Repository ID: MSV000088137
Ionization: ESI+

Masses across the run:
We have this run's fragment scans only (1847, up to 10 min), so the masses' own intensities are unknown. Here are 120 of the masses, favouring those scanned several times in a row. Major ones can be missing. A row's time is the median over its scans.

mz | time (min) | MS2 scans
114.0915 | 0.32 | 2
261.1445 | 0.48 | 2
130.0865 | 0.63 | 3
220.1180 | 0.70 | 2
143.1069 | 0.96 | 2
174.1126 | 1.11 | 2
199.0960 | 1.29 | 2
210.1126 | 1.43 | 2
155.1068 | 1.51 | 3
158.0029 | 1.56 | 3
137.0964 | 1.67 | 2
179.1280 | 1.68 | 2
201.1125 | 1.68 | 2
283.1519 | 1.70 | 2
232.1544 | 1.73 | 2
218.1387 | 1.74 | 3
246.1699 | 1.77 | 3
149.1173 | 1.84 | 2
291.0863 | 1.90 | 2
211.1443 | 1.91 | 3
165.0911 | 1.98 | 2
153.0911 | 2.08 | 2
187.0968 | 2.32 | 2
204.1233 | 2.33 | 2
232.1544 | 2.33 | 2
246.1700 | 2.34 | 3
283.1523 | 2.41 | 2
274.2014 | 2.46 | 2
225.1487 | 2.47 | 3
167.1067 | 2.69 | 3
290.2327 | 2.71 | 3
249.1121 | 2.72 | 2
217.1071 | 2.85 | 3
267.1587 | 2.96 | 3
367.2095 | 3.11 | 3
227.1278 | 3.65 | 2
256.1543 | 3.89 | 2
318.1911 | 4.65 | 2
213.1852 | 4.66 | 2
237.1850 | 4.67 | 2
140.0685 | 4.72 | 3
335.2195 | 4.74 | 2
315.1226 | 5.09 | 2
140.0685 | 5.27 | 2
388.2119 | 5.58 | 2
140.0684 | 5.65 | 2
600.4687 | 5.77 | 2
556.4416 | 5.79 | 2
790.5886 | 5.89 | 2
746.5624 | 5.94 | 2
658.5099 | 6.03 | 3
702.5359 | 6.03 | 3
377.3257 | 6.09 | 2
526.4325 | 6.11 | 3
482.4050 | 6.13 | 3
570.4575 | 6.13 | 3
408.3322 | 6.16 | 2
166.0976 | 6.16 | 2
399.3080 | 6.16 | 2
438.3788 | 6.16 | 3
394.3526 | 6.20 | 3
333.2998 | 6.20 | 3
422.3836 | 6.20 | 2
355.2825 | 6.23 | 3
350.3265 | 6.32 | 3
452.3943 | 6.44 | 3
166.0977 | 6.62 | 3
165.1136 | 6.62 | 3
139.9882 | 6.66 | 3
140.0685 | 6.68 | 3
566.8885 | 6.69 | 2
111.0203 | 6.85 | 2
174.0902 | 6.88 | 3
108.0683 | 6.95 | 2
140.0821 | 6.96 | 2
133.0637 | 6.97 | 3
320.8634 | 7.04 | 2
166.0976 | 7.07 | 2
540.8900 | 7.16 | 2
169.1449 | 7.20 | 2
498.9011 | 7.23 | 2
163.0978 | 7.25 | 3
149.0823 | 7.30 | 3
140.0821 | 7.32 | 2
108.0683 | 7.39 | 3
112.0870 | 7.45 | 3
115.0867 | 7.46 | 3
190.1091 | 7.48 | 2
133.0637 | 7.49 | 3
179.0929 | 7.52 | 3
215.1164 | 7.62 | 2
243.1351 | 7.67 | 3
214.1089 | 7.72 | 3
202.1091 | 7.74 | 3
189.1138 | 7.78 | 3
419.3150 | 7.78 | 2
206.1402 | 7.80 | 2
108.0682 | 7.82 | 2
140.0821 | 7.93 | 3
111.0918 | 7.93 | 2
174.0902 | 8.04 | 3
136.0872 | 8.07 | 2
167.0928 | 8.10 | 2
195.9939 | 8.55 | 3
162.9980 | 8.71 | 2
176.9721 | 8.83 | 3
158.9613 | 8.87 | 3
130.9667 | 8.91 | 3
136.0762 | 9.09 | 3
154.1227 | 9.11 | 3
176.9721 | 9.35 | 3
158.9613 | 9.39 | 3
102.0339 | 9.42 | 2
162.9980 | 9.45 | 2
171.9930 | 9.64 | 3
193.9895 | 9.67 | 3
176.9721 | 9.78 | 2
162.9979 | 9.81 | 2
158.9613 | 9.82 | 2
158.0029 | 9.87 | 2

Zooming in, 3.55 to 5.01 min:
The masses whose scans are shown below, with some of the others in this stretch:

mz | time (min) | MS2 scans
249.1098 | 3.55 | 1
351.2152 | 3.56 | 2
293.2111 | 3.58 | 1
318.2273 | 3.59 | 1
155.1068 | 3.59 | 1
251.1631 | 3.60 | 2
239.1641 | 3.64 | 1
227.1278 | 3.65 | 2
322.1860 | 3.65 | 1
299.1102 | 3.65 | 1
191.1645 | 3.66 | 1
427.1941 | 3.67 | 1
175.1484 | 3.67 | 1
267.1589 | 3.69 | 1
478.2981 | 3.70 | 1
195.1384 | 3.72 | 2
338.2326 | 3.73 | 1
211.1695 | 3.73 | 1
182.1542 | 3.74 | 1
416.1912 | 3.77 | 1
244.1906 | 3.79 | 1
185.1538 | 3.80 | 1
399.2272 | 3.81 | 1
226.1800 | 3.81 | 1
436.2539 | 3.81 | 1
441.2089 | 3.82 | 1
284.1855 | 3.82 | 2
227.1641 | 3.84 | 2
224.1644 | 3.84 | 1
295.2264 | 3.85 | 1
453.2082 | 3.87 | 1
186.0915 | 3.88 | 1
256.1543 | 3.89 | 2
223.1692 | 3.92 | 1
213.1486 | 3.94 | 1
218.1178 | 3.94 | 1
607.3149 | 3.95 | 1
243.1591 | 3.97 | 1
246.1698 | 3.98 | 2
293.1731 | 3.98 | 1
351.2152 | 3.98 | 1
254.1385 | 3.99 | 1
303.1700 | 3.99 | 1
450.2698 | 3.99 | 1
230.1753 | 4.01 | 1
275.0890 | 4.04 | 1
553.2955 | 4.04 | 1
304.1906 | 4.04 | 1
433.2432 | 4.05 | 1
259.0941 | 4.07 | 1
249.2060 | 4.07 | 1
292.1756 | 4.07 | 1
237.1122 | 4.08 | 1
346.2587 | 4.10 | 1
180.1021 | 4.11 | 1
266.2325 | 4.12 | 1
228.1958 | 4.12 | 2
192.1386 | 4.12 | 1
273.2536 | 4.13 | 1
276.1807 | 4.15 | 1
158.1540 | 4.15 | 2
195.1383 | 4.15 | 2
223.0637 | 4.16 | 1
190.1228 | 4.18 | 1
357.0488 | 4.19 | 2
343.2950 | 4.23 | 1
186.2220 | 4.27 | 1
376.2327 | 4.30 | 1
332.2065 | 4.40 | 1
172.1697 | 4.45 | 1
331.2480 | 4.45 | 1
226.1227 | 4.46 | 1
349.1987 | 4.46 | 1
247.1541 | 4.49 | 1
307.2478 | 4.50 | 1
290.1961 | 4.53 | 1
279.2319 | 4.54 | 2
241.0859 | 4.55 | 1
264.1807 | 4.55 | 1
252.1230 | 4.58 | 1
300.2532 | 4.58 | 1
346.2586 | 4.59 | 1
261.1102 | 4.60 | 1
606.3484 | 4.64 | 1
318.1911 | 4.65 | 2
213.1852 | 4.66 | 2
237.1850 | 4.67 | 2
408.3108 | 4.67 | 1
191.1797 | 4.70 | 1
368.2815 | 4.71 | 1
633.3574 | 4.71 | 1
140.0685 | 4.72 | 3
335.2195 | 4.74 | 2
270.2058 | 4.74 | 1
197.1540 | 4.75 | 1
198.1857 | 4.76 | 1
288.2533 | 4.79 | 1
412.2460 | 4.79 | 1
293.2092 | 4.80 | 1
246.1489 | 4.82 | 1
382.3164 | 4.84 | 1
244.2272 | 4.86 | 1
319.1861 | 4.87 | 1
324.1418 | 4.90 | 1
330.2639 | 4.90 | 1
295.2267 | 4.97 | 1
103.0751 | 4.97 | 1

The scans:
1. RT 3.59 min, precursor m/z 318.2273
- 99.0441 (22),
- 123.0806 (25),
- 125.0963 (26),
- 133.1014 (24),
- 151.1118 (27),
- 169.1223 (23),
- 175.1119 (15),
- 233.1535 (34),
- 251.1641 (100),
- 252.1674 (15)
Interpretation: Likely formula C16H28O5 ([M+NH4]+, ion C16H32NO5+).
Assigned peaks:
  251.1641: C15H23O3+
  233.1535: C15H21O2+
  169.1223: C10H17O2+
  151.1118: C10H15O+
  133.1014: C10H13+
  125.0963: C8H13O+
  123.0806: C8H11O+
  99.0441: C5H7O2+

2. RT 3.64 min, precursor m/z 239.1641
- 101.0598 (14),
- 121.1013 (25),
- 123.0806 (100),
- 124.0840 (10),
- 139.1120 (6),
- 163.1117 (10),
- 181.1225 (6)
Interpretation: The ion is C14H23O3+.
Assigned peaks:
  181.1225: C11H17O2+ loss of C3H6O
  163.1117: C11H15O+ loss of C3H8O2
  139.1120: C9H15O+
  123.0806: C8H11O+
  121.1013: C9H13+
  101.0598: C5H9O2+

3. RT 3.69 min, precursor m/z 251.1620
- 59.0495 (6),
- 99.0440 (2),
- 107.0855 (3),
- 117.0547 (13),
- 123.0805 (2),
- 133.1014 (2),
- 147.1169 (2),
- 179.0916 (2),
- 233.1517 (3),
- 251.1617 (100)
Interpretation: Likely formula C13H24O3 ([M+Na]+, ion C13H24NaO3+).
Assigned peaks:
  251.1617: C13H24NaO3+ (precursor)
  233.1517: C13H22NaO2+ loss of H2O
  147.1169: C11H15+
  133.1014: C10H13+
  123.0805: C8H11O+
  117.0547: C5H9O3+
  107.0855: C8H11+
  99.0440: C5H7O2+
  59.0495: C3H7O+

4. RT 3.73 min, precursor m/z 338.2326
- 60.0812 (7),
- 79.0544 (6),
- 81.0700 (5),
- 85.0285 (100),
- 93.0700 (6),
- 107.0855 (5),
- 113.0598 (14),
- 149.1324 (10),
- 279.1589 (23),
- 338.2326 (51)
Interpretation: Lipid: CAR 12:3 (C19H31NO4, [M+H]+). The chain is known only by its carbons and double bonds.
Assigned peaks:
  338.2326: C19H32NO4+ (precursor)
  279.1589: C16H23O4+ loss of C3H9N
  149.1324: C11H17+
  113.0598: C6H9O2+
  107.0855: C8H11+
  93.0700: C7H9+
  85.0285: C4H5O2+
  81.0700: C6H9+
  79.0544: C6H7+
  60.0812: C3H10N+

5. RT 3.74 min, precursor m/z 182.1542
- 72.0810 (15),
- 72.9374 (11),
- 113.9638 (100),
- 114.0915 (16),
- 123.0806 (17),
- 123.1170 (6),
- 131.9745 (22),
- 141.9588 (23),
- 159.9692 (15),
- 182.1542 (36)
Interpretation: Best ion formula, uncertain: C11H20NO+. Much of the strong signal is not assigned to this ion.

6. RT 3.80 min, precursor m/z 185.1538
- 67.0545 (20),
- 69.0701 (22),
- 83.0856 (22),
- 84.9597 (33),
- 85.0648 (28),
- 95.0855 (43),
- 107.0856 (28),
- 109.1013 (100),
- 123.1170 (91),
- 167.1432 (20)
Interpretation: Likely formula C11H20O2 ([M+H]+, ion C11H21O2+).
Possible structures for C11H20O2 [M+H]+ (probability):
  undecane-2,9-dione, CCC(=O)CCCCCCC(C)=O, p=0.10
  CCC(=O)C1(C)CC(O)CC1(C)C, p=0.04
  not listed, p=0.86
Assigned peaks:
  167.1432: C11H19O+ loss of H2O
  123.1170: C9H15+ loss of C2H6O2
  109.1013: C8H13+ loss of C3H8O2
  107.0856: C8H11+
  95.0855: C7H11+ loss of C4H10O2
  85.0648: C5H9O+
  83.0856: C6H11+
  69.0701: C5H9+
  67.0545: C5H7+

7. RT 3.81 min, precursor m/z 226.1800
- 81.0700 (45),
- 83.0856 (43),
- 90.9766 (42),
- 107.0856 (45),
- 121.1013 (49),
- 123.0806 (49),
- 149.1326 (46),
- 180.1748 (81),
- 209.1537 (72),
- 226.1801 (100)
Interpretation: The ion is C13H24NO2+.
Assigned peaks:
  226.1801: C13H24NO2+ (precursor)
  209.1537: C13H21O2+ loss of NH3
  180.1748: C12H22N+ loss of CH2O2
  149.1326: C11H17+ loss of C2H7NO2
  123.0806: C8H11O+
  121.1013: C9H13+
  107.0856: C8H11+
  83.0856: C6H11+
  81.0700: C6H9+

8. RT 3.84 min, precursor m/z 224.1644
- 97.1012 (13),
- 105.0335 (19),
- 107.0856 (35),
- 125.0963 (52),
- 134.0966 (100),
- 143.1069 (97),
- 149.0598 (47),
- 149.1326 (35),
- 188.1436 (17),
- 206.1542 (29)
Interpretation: The ion is C13H22NO2+.
Assigned peaks:
  206.1542: C13H20NO+ loss of H2O
  188.1436: C13H18N+ loss of 2 H2O
  149.1326: C11H17+ loss of C2H5NO2
  143.1069: C8H15O2+ loss of C5H7N
  134.0966: C9H12N+ loss of C4H10O2
  125.0963: C8H13O+ loss of C5H9NO
  107.0856: C8H11+
  105.0335: C7H5O+
  97.1012: C7H13+

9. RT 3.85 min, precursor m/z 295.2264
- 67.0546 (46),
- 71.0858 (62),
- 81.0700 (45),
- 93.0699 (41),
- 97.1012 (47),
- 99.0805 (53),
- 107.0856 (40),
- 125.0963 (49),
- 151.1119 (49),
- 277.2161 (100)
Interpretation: The ion is C18H31O3+.
Assigned peaks:
  277.2161: C18H29O2+ loss of H2O
  151.1119: C10H15O+
  125.0963: C8H13O+
  107.0856: C8H11+
  99.0805: C6H11O+
  97.1012: C7H13+
  93.0699: C7H9+
  81.0700: C6H9+
  71.0858: C5H11+
  67.0546: C5H7+

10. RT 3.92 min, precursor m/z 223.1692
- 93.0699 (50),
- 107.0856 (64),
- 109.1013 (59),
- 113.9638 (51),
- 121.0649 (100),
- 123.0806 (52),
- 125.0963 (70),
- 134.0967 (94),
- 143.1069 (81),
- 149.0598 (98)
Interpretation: The ion is C14H23O2+.
Assigned peaks:
  143.1069: C8H15O2+ loss of C6H8
  125.0963: C8H13O+ loss of C6H10O
  123.0806: C8H11O+
  121.0649: C8H9O+
  109.1013: C8H13+
  107.0856: C8H11+
  93.0699: C7H9+

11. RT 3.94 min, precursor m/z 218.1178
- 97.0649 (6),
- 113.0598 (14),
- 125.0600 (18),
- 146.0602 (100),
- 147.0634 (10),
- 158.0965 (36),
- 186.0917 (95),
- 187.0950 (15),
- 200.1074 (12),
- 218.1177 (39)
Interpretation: Likely formula C13H15NO2 ([M+H]+, ion C13H16NO2+).
Assigned peaks:
  218.1177: C13H16NO2+ (precursor)
  200.1074: C13H14NO+ loss of H2O
  186.0917: C12H12NO+ loss of CH4O
  158.0965: C11H12N+ loss of C2H4O2
  146.0602: C9H8NO+ loss of C4H8O
  125.0600: C7H9O2+ loss of C6H7N
  113.0598: C6H9O2+
  97.0649: C6H9O+

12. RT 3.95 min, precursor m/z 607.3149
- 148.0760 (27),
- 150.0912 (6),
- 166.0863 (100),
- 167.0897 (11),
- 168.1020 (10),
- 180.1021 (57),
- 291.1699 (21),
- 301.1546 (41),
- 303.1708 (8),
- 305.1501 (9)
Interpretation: Likely formula C33H42N4O7 ([M+H]+, ion C33H43N4O7+).
Assigned peaks:
  305.1501: C16H21N2O4+
  303.1708: C17H23N2O3+
  301.1546: C17H21N2O3+
  291.1699: C16H23N2O3+
  180.1021: C10H14NO2+
  168.1020: C9H14NO2+
  166.0863: C9H12NO2+
  150.0912: C9H12NO+
  148.0760: C9H10NO+

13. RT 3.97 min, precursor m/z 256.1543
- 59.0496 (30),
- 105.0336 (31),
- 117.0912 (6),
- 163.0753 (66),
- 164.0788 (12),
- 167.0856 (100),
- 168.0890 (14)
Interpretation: The ion is C13H22NO4+.
Assigned peaks:
  167.0856: C13H11+
  163.0753: C10H11O2+
  117.0912: C6H13O2+
  105.0336: C7H5O+
  59.0496: C3H7O+

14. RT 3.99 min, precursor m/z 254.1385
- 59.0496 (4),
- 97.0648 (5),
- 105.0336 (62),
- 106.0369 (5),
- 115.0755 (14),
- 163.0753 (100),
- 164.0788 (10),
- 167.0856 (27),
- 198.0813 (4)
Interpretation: The ion is C13H20NO4+.
Assigned peaks:
  163.0753: C10H11O2+ loss of C3H9NO2
  115.0755: C6H11O2+
  105.0336: C7H5O+
  97.0648: C6H9O+
  59.0496: C3H7O+

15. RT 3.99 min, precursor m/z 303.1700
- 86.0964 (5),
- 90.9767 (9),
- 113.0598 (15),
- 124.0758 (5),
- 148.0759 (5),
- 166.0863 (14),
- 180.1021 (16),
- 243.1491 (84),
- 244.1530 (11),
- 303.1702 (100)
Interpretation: The ion is C17H23N2O3+. Possibly formed in the source.
Assigned peaks:
  303.1702: C17H23N2O3+ (precursor)
  243.1491: C15H19N2O+ loss of C2H4O2
  180.1021: C10H14NO2+
  166.0863: C9H12NO2+
  148.0759: C9H10NO+
  124.0758: C7H10NO+
  113.0598: C6H9O2+
  86.0964: C5H12N+

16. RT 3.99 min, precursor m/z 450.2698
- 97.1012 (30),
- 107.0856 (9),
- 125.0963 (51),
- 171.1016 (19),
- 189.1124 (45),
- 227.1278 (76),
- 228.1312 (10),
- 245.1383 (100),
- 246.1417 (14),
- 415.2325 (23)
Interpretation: Best ion formula, uncertain: C21H40NO9+.
Assigned peaks:
  415.2325: C21H35O8+ loss of H2O + NH3
  245.1383: C12H21O5+
  227.1278: C12H19O4+
  189.1124: C9H17O4+
  171.1016: C9H15O3+
  125.0963: C8H13O+
  107.0856: C8H11+
  97.1012: C7H13+

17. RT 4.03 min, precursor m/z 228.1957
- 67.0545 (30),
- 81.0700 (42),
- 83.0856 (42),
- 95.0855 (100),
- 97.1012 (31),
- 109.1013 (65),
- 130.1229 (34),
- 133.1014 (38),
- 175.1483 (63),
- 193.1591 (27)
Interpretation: The ion is C13H26NO2+. Class: Fatty Acyls.
Assigned peaks:
  193.1591: C13H21O+ loss of H2O + NH3
  175.1483: C13H19+ loss of 2 H2O + NH3
  133.1014: C10H13+
  130.1229: C7H16NO+ loss of C6H10O
  109.1013: C8H13+
  97.1012: C7H13+
  95.0855: C7H11+
  83.0856: C6H11+
  81.0700: C6H9+
  67.0545: C5H7+

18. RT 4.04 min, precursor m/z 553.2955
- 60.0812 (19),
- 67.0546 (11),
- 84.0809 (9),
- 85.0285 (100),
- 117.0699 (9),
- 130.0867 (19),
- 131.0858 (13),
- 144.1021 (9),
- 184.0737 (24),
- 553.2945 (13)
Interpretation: By mass alone: 144.1021 C7H14NO2+, 131.0858 C10H11+, 130.0867 C6H12NO2+, 117.0699 C9H9+, 85.0285 C4H5O2+, 84.0809 C5H10N+, 67.0546 C5H7+, 60.0812 C3H10N+. Formula candidates: C28H45N2O7S+ 0.17.

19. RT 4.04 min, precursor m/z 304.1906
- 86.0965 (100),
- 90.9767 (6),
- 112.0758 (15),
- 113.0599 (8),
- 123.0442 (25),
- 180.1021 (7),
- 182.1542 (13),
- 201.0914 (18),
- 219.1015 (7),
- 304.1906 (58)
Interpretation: The ion is C18H26NO3+.
Assigned peaks:
  304.1906: C18H26NO3+ (precursor)
  219.1015: C13H15O3+ loss of C5H11N
  201.0914: C13H13O2+
  182.1542: C11H20NO+
  180.1021: C10H14NO2+
  123.0442: C7H7O2+
  113.0599: C6H9O2+
  112.0758: C6H10NO+
  86.0965: C5H12N+

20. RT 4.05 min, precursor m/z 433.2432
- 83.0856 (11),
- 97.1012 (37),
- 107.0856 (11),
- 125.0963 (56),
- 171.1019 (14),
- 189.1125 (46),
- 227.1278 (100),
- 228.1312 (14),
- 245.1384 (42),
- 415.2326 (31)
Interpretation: Best ion formula, uncertain: C21H37O9+.
Assigned peaks:
  415.2326: C21H35O8+ loss of H2O
  245.1384: C12H21O5+
  227.1278: C12H19O4+
  189.1125: C9H17O4+
  171.1019: C9H15O3+
  125.0963: C8H13O+
  107.0856: C8H11+
  97.1012: C7H13+
  83.0856: C6H11+

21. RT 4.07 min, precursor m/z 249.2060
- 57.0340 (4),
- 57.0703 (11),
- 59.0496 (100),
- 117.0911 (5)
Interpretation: Likely formula C13H28O4 ([M+H]+, ion C13H29O4+).
Possible structures for C13H28O4 [M+H]+ (probability):
  Tri(propylene glycol) butyl ether, CCCCOCC(C)OCC(C)OCC(C)O, p=0.11
  2-[2-(2-butoxypropoxy)propoxy]propan-1-ol, CCCCOC(C)COC(C)COC(C)CO, p=0.04
  3-[3-(3-butoxypropoxy)propoxy]propan-1-ol, CCCCOCCCOCCCOCCCO, p=0.03
  not listed, p=0.82
Assigned peaks:
  117.0911: C6H13O2+
  59.0496: C3H7O+
  57.0703: C4H9+
  57.0340: C3H5O+

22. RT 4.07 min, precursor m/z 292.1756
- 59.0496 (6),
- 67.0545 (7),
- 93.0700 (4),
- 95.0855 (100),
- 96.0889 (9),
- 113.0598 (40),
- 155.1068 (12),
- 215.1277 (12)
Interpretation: Likely formula C13H22O6 ([M+NH4]+, ion C13H26NO6+).
Possible structures for C13H22O6 [M+NH4]+ (probability):
  CC(=O)OC(C)CC(CC(C)OC(C)=O)OC(C)=O (in silico), p=0.08
  4,5-diacetyloxyheptan-3-yl acetate, CCC(OC(C)=O)C(OC(C)=O)C(CC)OC(C)=O, p=0.04
  (3,5-diacetyloxy-2,4-dimethylpentyl) acetate, CC(=O)OCC(C)C(OC(C)=O)C(C)COC(C)=O, p=0.04
  not listed, p=0.84
Assigned peaks:
  215.1277: C11H19O4+ loss of C2H7NO2
  155.1068: C9H15O2+
  113.0598: C6H9O2+
  95.0855: C7H11+
  93.0700: C7H9+
  67.0545: C5H7+
  59.0496: C3H7O+

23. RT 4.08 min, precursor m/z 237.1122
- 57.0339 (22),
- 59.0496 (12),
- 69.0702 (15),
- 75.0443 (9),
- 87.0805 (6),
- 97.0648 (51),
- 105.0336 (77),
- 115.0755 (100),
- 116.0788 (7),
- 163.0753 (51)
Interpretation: Likely formula C13H16O4 ([M+H]+, ion C13H17O4+).
Assigned peaks:
  163.0753: C10H11O2+ loss of C3H6O2
  115.0755: C6H11O2+
  105.0336: C7H5O+
  97.0648: C6H9O+
  87.0805: C5H11O+
  75.0443: C3H7O2+
  69.0702: C5H9+
  59.0496: C3H7O+
  57.0339: C3H5O+

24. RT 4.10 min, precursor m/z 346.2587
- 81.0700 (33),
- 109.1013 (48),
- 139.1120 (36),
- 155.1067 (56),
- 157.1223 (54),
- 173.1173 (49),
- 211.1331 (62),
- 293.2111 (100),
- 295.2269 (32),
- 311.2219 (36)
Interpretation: Likely formula C18H32O5 ([M+NH4]+, ion C18H36NO5+).
Assigned peaks:
  311.2219: C18H31O4+ loss of H2O + NH3
  293.2111: C18H29O3+ loss of 2 H2O + NH3
  173.1173: C9H17O3+
  157.1223: C9H17O2+
  155.1067: C9H15O2+
  139.1120: C9H15O+
  109.1013: C8H13+
  81.0700: C6H9+

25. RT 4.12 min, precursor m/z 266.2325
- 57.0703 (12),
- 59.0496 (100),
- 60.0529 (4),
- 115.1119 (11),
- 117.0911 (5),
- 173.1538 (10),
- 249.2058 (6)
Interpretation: Comes out with scan 21, and the two masses fit one molecule, C13H28O4, as [M+H]+ there and [M+NH4]+ here. [M+NH4]+ of C13H28O4; a weak lead is Tri(propylene glycol) butyl ether, CCCCOCC(C)OCC(C)OCC(C)O or something close to it.
Possible structures for C13H28O4 [M+NH4]+ (probability):
  Tri(propylene glycol) butyl ether, CCCCOCC(C)OCC(C)OCC(C)O, p=0.37
  3-[3-(3-butoxypropoxy)propoxy]propan-1-ol, CCCCOCCCOCCCOCCCO, p=0.14
  not listed, p=0.49
Assigned peaks:
  249.2058: C13H29O4+ loss of NH3
  173.1538: C10H21O2+
  117.0911: C6H13O2+
  115.1119: C7H15O+
  59.0496: C3H7O+
  57.0703: C4H9+

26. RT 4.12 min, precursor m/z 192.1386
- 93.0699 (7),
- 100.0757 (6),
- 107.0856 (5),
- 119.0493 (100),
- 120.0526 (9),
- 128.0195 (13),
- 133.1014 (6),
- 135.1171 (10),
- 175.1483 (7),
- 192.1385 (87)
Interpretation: The ion is C12H18NO+.
Assigned peaks:
  192.1385: C12H18NO+ (precursor)
  135.1171: C10H15+ loss of C2H3NO
  133.1014: C10H13+ loss of C2H5NO
  119.0493: C8H7O+ loss of C4H11N
  107.0856: C8H11+ loss of C4H7NO
  100.0757: C5H10NO+ loss of C7H8
  93.0699: C7H9+ loss of C5H9NO

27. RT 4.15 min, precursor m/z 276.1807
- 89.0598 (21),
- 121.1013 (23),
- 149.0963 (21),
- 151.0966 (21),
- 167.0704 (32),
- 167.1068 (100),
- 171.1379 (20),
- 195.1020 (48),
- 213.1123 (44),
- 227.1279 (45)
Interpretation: Likely formula C13H22O5 ([M+NH4]+, ion C13H26NO5+).
Assigned peaks:
  227.1279: C12H19O4+
  213.1123: C11H17O4+
  195.1020: C11H15O3+
  171.1379: C10H19O2+
  167.1068: C10H15O2+
  151.0966: C6H15O4+
  149.0963: C10H13O+
  121.1013: C9H13+
  89.0598: C4H9O2+

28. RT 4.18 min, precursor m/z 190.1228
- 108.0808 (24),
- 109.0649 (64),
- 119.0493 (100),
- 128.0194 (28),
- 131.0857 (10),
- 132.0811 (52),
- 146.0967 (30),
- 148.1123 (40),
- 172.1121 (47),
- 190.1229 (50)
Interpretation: Likely formula C12H15NO ([M+H]+, ion C12H16NO+).
Assigned peaks:
  190.1229: C12H16NO+ (precursor)
  172.1121: C12H14N+ loss of H2O
  148.1123: C10H14N+ loss of C2H2O
  146.0967: C10H12N+ loss of C2H4O
  132.0811: C9H10N+ loss of C3H6O
  131.0857: C10H11+ loss of C2H5NO
  119.0493: C8H7O+ loss of C4H9N
  109.0649: C7H9O+ loss of C5H7N
  108.0808: C7H10N+ loss of C5H6O

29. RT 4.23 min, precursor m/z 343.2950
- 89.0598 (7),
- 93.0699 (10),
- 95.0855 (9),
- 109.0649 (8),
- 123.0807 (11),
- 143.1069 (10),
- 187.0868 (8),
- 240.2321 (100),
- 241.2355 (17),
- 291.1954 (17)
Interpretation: The ion is C19H39N2O3+.
Assigned peaks:
  240.2321: C15H30NO+
  143.1069: C8H15O2+
  123.0807: C8H11O+
  109.0649: C7H9O+
  95.0855: C7H11+
  93.0699: C7H9+

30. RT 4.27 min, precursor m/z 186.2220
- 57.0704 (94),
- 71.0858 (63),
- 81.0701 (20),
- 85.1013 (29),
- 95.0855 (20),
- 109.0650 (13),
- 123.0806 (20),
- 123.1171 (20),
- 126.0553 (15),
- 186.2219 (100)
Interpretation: The ion is C12H28N+. Class: Organonitrogen compounds.
Assigned peaks:
  186.2219: C12H28N+ (precursor)
  85.1013: C6H13+
  71.0858: C5H11+
  57.0704: C4H9+

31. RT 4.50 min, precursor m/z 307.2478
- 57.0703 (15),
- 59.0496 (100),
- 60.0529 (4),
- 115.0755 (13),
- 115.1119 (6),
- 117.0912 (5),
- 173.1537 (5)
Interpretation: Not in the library, but it fragments like Tripropylene glycol butyl ether (CCCCOC(CC)OC(C)COC(O)CC) offset by +58.0419 = +C3H6O. 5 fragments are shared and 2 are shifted. So [M+H]+ of C16H34O5. The link is tentative.
Assigned peaks:
  173.1537: C10H21O2+
  117.0912: C6H13O2+
  115.1119: C7H15O+
  115.0755: C6H11O2+
  59.0496: C3H7O+
  57.0703: C4H9+

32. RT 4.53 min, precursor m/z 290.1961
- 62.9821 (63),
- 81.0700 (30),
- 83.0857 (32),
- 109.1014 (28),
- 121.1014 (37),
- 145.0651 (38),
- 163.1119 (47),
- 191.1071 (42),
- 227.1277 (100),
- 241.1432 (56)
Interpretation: Best ion formula, uncertain: C14H28NO5+.
Assigned peaks:
  241.1432: C13H21O4+
  227.1277: C12H19O4+
  191.1071: C12H15O2+
  163.1119: C11H15O+
  145.0651: C10H9O+
  121.1014: C9H13+
  109.1014: C8H13+
  83.0857: C6H11+
  81.0700: C6H9+

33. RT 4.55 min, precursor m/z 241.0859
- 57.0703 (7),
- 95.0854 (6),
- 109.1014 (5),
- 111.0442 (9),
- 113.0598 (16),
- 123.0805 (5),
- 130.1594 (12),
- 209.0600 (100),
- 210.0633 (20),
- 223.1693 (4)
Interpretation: Likely formula C15H12O3 ([M+H]+, ion C15H13O3+).
Assigned peaks:
  209.0600: C14H9O2+ loss of CH4O
  111.0442: C6H7O2+

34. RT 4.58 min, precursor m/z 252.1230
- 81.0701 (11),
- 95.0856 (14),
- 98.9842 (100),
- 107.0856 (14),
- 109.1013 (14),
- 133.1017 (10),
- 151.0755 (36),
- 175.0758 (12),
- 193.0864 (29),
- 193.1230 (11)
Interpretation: Likely formula C13H14O4 ([M+NH4]+, ion C13H18NO4+).
Assigned peaks:
  193.1230: C12H17O2+ loss of CHNO2
  193.0864: C11H13O3+ loss of C2H5NO
  175.0758: C11H11O2+ loss of C2H7NO2
  151.0755: C9H11O2+
  133.1017: C10H13+
  109.1013: C8H13+
  107.0856: C8H11+
  95.0856: C7H11+
  81.0701: C6H9+

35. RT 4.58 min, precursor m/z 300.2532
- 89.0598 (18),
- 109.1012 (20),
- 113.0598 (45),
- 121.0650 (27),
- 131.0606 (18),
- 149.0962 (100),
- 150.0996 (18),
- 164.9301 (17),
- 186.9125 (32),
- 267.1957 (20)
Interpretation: Likely formula C17H30O3 ([M+NH4]+, ion C17H34NO3+).
Assigned peaks:
  149.0962: C10H13O+
  121.0650: C8H9O+
  113.0598: C6H9O2+
  109.1012: C8H13+

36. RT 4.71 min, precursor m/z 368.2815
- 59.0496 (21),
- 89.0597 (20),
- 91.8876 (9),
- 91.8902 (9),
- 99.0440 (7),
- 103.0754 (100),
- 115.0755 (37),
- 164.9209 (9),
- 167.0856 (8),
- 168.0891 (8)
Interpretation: By mass alone: 115.0755 C6H11O2+, 103.0754 C5H11O2+, 99.0440 C5H7O2+, 89.0597 C4H9O2+, 59.0496 C3H7O+.

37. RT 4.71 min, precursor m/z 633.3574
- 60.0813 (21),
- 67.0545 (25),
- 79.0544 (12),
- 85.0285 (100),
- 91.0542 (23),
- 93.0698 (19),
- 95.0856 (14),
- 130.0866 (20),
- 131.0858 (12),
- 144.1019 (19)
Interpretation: By mass alone: 144.1019 C7H14NO2+, 131.0858 C10H11+, 130.0866 C6H12NO2+, 95.0856 C7H11+, 93.0698 C7H9+, 91.0542 C7H7+, 85.0285 C4H5O2+, 79.0544 C6H7+, 67.0545 C5H7+, 60.0813 C3H10N+. Formula candidates: C34H53N2O7S+ 0.25.

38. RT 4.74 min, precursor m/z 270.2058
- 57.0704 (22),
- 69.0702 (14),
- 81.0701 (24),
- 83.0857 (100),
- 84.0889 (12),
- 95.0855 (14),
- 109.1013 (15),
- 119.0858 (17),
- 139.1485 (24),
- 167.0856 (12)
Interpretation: Likely formula C15H24O3 ([M+NH4]+, ion C15H28NO3+).
Assigned peaks:
  139.1485: C10H19+
  119.0858: C9H11+
  109.1013: C8H13+
  95.0855: C7H11+
  83.0857: C6H11+
  81.0701: C6H9+
  69.0702: C5H9+
  57.0704: C4H9+

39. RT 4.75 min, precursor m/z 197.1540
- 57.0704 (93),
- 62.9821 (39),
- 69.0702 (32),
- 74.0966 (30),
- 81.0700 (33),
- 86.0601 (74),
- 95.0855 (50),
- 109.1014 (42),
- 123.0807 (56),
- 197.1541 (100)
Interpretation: The ion is C12H21O2+.
Assigned peaks:
  197.1541: C12H21O2+ (precursor)
  123.0807: C8H11O+ loss of C4H10O
  109.1014: C8H13+ loss of C4H8O2
  95.0855: C7H11+
  81.0700: C6H9+
  69.0702: C5H9+
  57.0704: C4H9+

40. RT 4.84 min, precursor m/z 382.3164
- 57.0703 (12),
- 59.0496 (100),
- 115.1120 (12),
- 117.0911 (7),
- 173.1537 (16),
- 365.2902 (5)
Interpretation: Likely formula C19H40O6 ([M+NH4]+, ion C19H44NO6+).
Possible structures for C19H40O6 [M+NH4]+ (probability):
  5,8,11,14-tetramethyl-4,7,10,13,16-pentaoxaicosan-2-ol, CCCCOCC(C)OCC(C)OCC(C)OCC(C)OCC(C)O, p=0.21
  CCCCOC(C)COC(C)COC(C)COC(C)COC(C)CO, p=0.10
  CC(C)COC(C)COC(C)COC(C)COC(C)COC(C)CO, p=0.06
  not listed, p=0.63
Assigned peaks:
  365.2902: C19H41O6+ loss of NH3
  173.1537: C10H21O2+
  117.0911: C6H13O2+
  115.1120: C7H15O+
  59.0496: C3H7O+
  57.0703: C4H9+

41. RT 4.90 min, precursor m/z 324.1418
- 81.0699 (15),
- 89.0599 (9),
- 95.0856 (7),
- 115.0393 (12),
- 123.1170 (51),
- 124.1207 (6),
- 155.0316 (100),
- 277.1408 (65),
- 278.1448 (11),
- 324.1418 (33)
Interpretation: Likely formula C14H23NO6 ([M+Na]+, ion C14H23NNaO6+). Class: Fatty Acyls.
Assigned peaks:
  324.1418: C14H23NNaO6+ (precursor)
  155.0316: C5H8NaO4+
  123.1170: C9H15+
  115.0393: C5H7O3+
  95.0856: C7H11+
  89.0599: C4H9O2+
  81.0699: C6H9+

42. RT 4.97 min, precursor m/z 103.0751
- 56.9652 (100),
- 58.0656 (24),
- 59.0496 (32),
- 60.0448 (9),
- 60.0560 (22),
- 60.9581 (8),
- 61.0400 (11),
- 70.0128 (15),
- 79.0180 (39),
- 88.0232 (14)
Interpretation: Best ion formula, uncertain: C5H11O2+. Much of the strong signal is not assigned to this ion.

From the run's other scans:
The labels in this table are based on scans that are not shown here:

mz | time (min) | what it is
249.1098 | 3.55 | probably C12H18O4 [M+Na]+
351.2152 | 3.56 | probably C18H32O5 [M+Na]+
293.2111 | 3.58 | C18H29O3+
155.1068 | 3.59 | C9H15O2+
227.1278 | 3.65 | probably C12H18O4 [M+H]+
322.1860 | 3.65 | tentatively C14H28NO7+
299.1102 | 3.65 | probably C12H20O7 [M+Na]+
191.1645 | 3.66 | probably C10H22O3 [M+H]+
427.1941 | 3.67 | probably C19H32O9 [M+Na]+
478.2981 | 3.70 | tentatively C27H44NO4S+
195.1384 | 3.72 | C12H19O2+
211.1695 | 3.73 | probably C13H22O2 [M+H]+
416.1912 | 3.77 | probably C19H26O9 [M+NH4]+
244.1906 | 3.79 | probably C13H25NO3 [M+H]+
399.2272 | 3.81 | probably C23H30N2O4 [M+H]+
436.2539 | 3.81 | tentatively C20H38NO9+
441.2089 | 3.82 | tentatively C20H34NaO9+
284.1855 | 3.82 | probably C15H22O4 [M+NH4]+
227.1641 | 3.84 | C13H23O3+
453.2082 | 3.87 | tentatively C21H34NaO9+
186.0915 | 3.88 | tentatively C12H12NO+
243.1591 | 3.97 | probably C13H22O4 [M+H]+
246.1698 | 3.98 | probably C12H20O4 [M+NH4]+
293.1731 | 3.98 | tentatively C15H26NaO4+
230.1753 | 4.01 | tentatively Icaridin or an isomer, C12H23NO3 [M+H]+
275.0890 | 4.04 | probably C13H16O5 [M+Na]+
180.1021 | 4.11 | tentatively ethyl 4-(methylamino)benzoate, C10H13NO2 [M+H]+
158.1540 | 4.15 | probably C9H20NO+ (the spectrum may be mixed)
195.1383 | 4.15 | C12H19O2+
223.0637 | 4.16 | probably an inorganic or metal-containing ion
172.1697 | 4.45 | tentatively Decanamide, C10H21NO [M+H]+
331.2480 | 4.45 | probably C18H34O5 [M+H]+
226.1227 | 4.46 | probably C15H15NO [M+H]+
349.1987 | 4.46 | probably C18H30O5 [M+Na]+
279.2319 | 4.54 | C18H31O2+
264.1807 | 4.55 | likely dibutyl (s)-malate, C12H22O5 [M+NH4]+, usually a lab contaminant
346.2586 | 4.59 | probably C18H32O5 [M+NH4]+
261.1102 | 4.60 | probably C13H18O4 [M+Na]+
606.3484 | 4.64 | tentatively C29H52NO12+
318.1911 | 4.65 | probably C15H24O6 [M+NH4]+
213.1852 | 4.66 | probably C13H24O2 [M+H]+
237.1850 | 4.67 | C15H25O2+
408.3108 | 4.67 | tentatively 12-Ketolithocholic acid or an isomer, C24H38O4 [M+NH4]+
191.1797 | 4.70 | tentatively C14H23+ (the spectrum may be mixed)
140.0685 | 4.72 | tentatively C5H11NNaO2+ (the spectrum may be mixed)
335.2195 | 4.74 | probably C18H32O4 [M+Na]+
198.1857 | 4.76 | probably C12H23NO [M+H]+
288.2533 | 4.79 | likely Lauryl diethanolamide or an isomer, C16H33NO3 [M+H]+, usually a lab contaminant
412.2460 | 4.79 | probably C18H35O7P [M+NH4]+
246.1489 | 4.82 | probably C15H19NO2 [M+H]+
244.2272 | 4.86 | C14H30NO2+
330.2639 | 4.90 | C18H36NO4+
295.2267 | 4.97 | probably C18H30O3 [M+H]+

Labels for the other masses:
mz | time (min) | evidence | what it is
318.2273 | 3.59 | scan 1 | probably C16H28O5 [M+NH4]+
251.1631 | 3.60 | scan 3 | probably C13H24O3 [M+Na]+
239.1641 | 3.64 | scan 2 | C14H23O3+
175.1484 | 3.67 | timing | probably [M+H-2H2O]+ of the molecule that gives 211.1695 (C13H22O2)
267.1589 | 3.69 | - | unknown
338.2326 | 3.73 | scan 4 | CAR 12:3, C19H31NO4 [M+H]+
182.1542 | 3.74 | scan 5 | tentatively C11H20NO+ (the spectrum may be mixed)
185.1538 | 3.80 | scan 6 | probably C11H20O2 [M+H]+
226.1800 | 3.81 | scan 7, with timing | probably [M+H-H2O]+ of the molecule that gives 244.1906 (C13H25NO3)
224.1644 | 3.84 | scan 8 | C13H22NO2+
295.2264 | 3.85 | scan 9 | C18H31O3+
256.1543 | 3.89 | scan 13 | C13H22NO4+
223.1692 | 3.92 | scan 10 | C14H23O2+
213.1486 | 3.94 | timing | probably [M+H-NH3]+ of the molecule that gives 230.1753 (tentatively Icaridin or an isomer)
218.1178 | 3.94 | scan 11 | probably C13H15NO2 [M+H]+
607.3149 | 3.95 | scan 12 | probably C33H42N4O7 [M+H]+
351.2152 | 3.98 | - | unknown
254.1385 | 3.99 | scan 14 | C13H20NO4+
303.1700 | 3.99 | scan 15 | C17H23N2O3+
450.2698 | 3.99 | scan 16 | tentatively C21H40NO9+
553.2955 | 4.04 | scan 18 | unknown
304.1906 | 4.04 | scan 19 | C18H26NO3+
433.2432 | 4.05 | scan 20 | tentatively C21H37O9+
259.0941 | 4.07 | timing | probably [M+Na]+ of the molecule that gives 237.1122 (C13H16O4)
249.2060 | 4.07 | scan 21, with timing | probably [M+H]+ of the molecule that gives 266.2325 (tentatively Tri(propylene glycol) butyl ether or an isomer), usually a lab contaminant
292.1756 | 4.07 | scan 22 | probably C13H22O6 [M+NH4]+
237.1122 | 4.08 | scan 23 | probably C13H16O4 [M+H]+
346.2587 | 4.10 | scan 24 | probably C18H32O5 [M+NH4]+
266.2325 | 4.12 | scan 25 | tentatively Tri(propylene glycol) butyl ether or an isomer, C13H28O4 [M+NH4]+, usually a lab contaminant
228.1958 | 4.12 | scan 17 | C13H26NO2+
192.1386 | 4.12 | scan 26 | C12H18NO+
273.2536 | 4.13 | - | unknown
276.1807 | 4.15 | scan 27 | probably C13H22O5 [M+NH4]+
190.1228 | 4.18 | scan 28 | probably C12H15NO [M+H]+
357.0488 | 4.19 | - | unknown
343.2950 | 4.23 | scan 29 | C19H39N2O3+
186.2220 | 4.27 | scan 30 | C12H28N+
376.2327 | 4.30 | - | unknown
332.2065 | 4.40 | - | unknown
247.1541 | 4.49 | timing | probably [M+H]+ of the molecule that gives 264.1807 (likely dibutyl (s)-malate), usually a lab contaminant
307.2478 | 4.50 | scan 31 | probably C16H34O5 [M+H]+
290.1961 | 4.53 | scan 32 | tentatively C14H28NO5+
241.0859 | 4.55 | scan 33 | probably C15H12O3 [M+H]+
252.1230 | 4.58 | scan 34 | probably C13H14O4 [M+NH4]+
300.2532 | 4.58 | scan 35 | probably C17H30O3 [M+NH4]+
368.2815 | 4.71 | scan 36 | unknown
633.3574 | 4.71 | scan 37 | unknown
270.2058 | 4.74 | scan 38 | probably C15H24O3 [M+NH4]+
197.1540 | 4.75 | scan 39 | C12H21O2+
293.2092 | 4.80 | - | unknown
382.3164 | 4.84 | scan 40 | probably C19H40O6 [M+NH4]+
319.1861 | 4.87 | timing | probably [M+NH4]+ of the molecule that gives 324.1418 (C14H23NO6)
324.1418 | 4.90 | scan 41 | probably C14H23NO6 [M+Na]+
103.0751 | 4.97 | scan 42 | tentatively C5H11O2+ (the spectrum may be mixed)

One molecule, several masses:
- At 3.73 min, 2 masses probably come from one molecule, C13H22O2: 211.1695 [M+H]+ and 175.1484 [M+H-2H2O]+.
- At 3.79 min, 2 masses probably come from one molecule, C13H25NO3: 244.1906 [M+H]+ and 226.1800 [M+H-H2O]+.
- At 4.01 min, 2 masses probably come from one molecule, tentatively Icaridin or an isomer (C12H23NO3): 230.1753 [M+H]+ and 213.1486 [M+H-NH3]+.
- At 4.08 min, 2 masses probably come from one molecule, C13H16O4: 237.1122 [M+H]+ and 259.0941 [M+Na]+.
- At 4.12 min, 2 masses probably come from one molecule, tentatively Tri(propylene glycol) butyl ether or an isomer (C13H28O4), usually a lab contaminant: 266.2325 [M+NH4]+ and 249.2060 [M+H]+.
- At 4.55 min, 2 masses probably come from one molecule, likely dibutyl (s)-malate (C12H22O5), usually a lab contaminant: 264.1807 [M+NH4]+ and 247.1541 [M+H]+.
- At 4.90 min, 2 masses probably come from one molecule, C14H23NO6: 324.1418 [M+Na]+ and 319.1861 [M+NH4]+.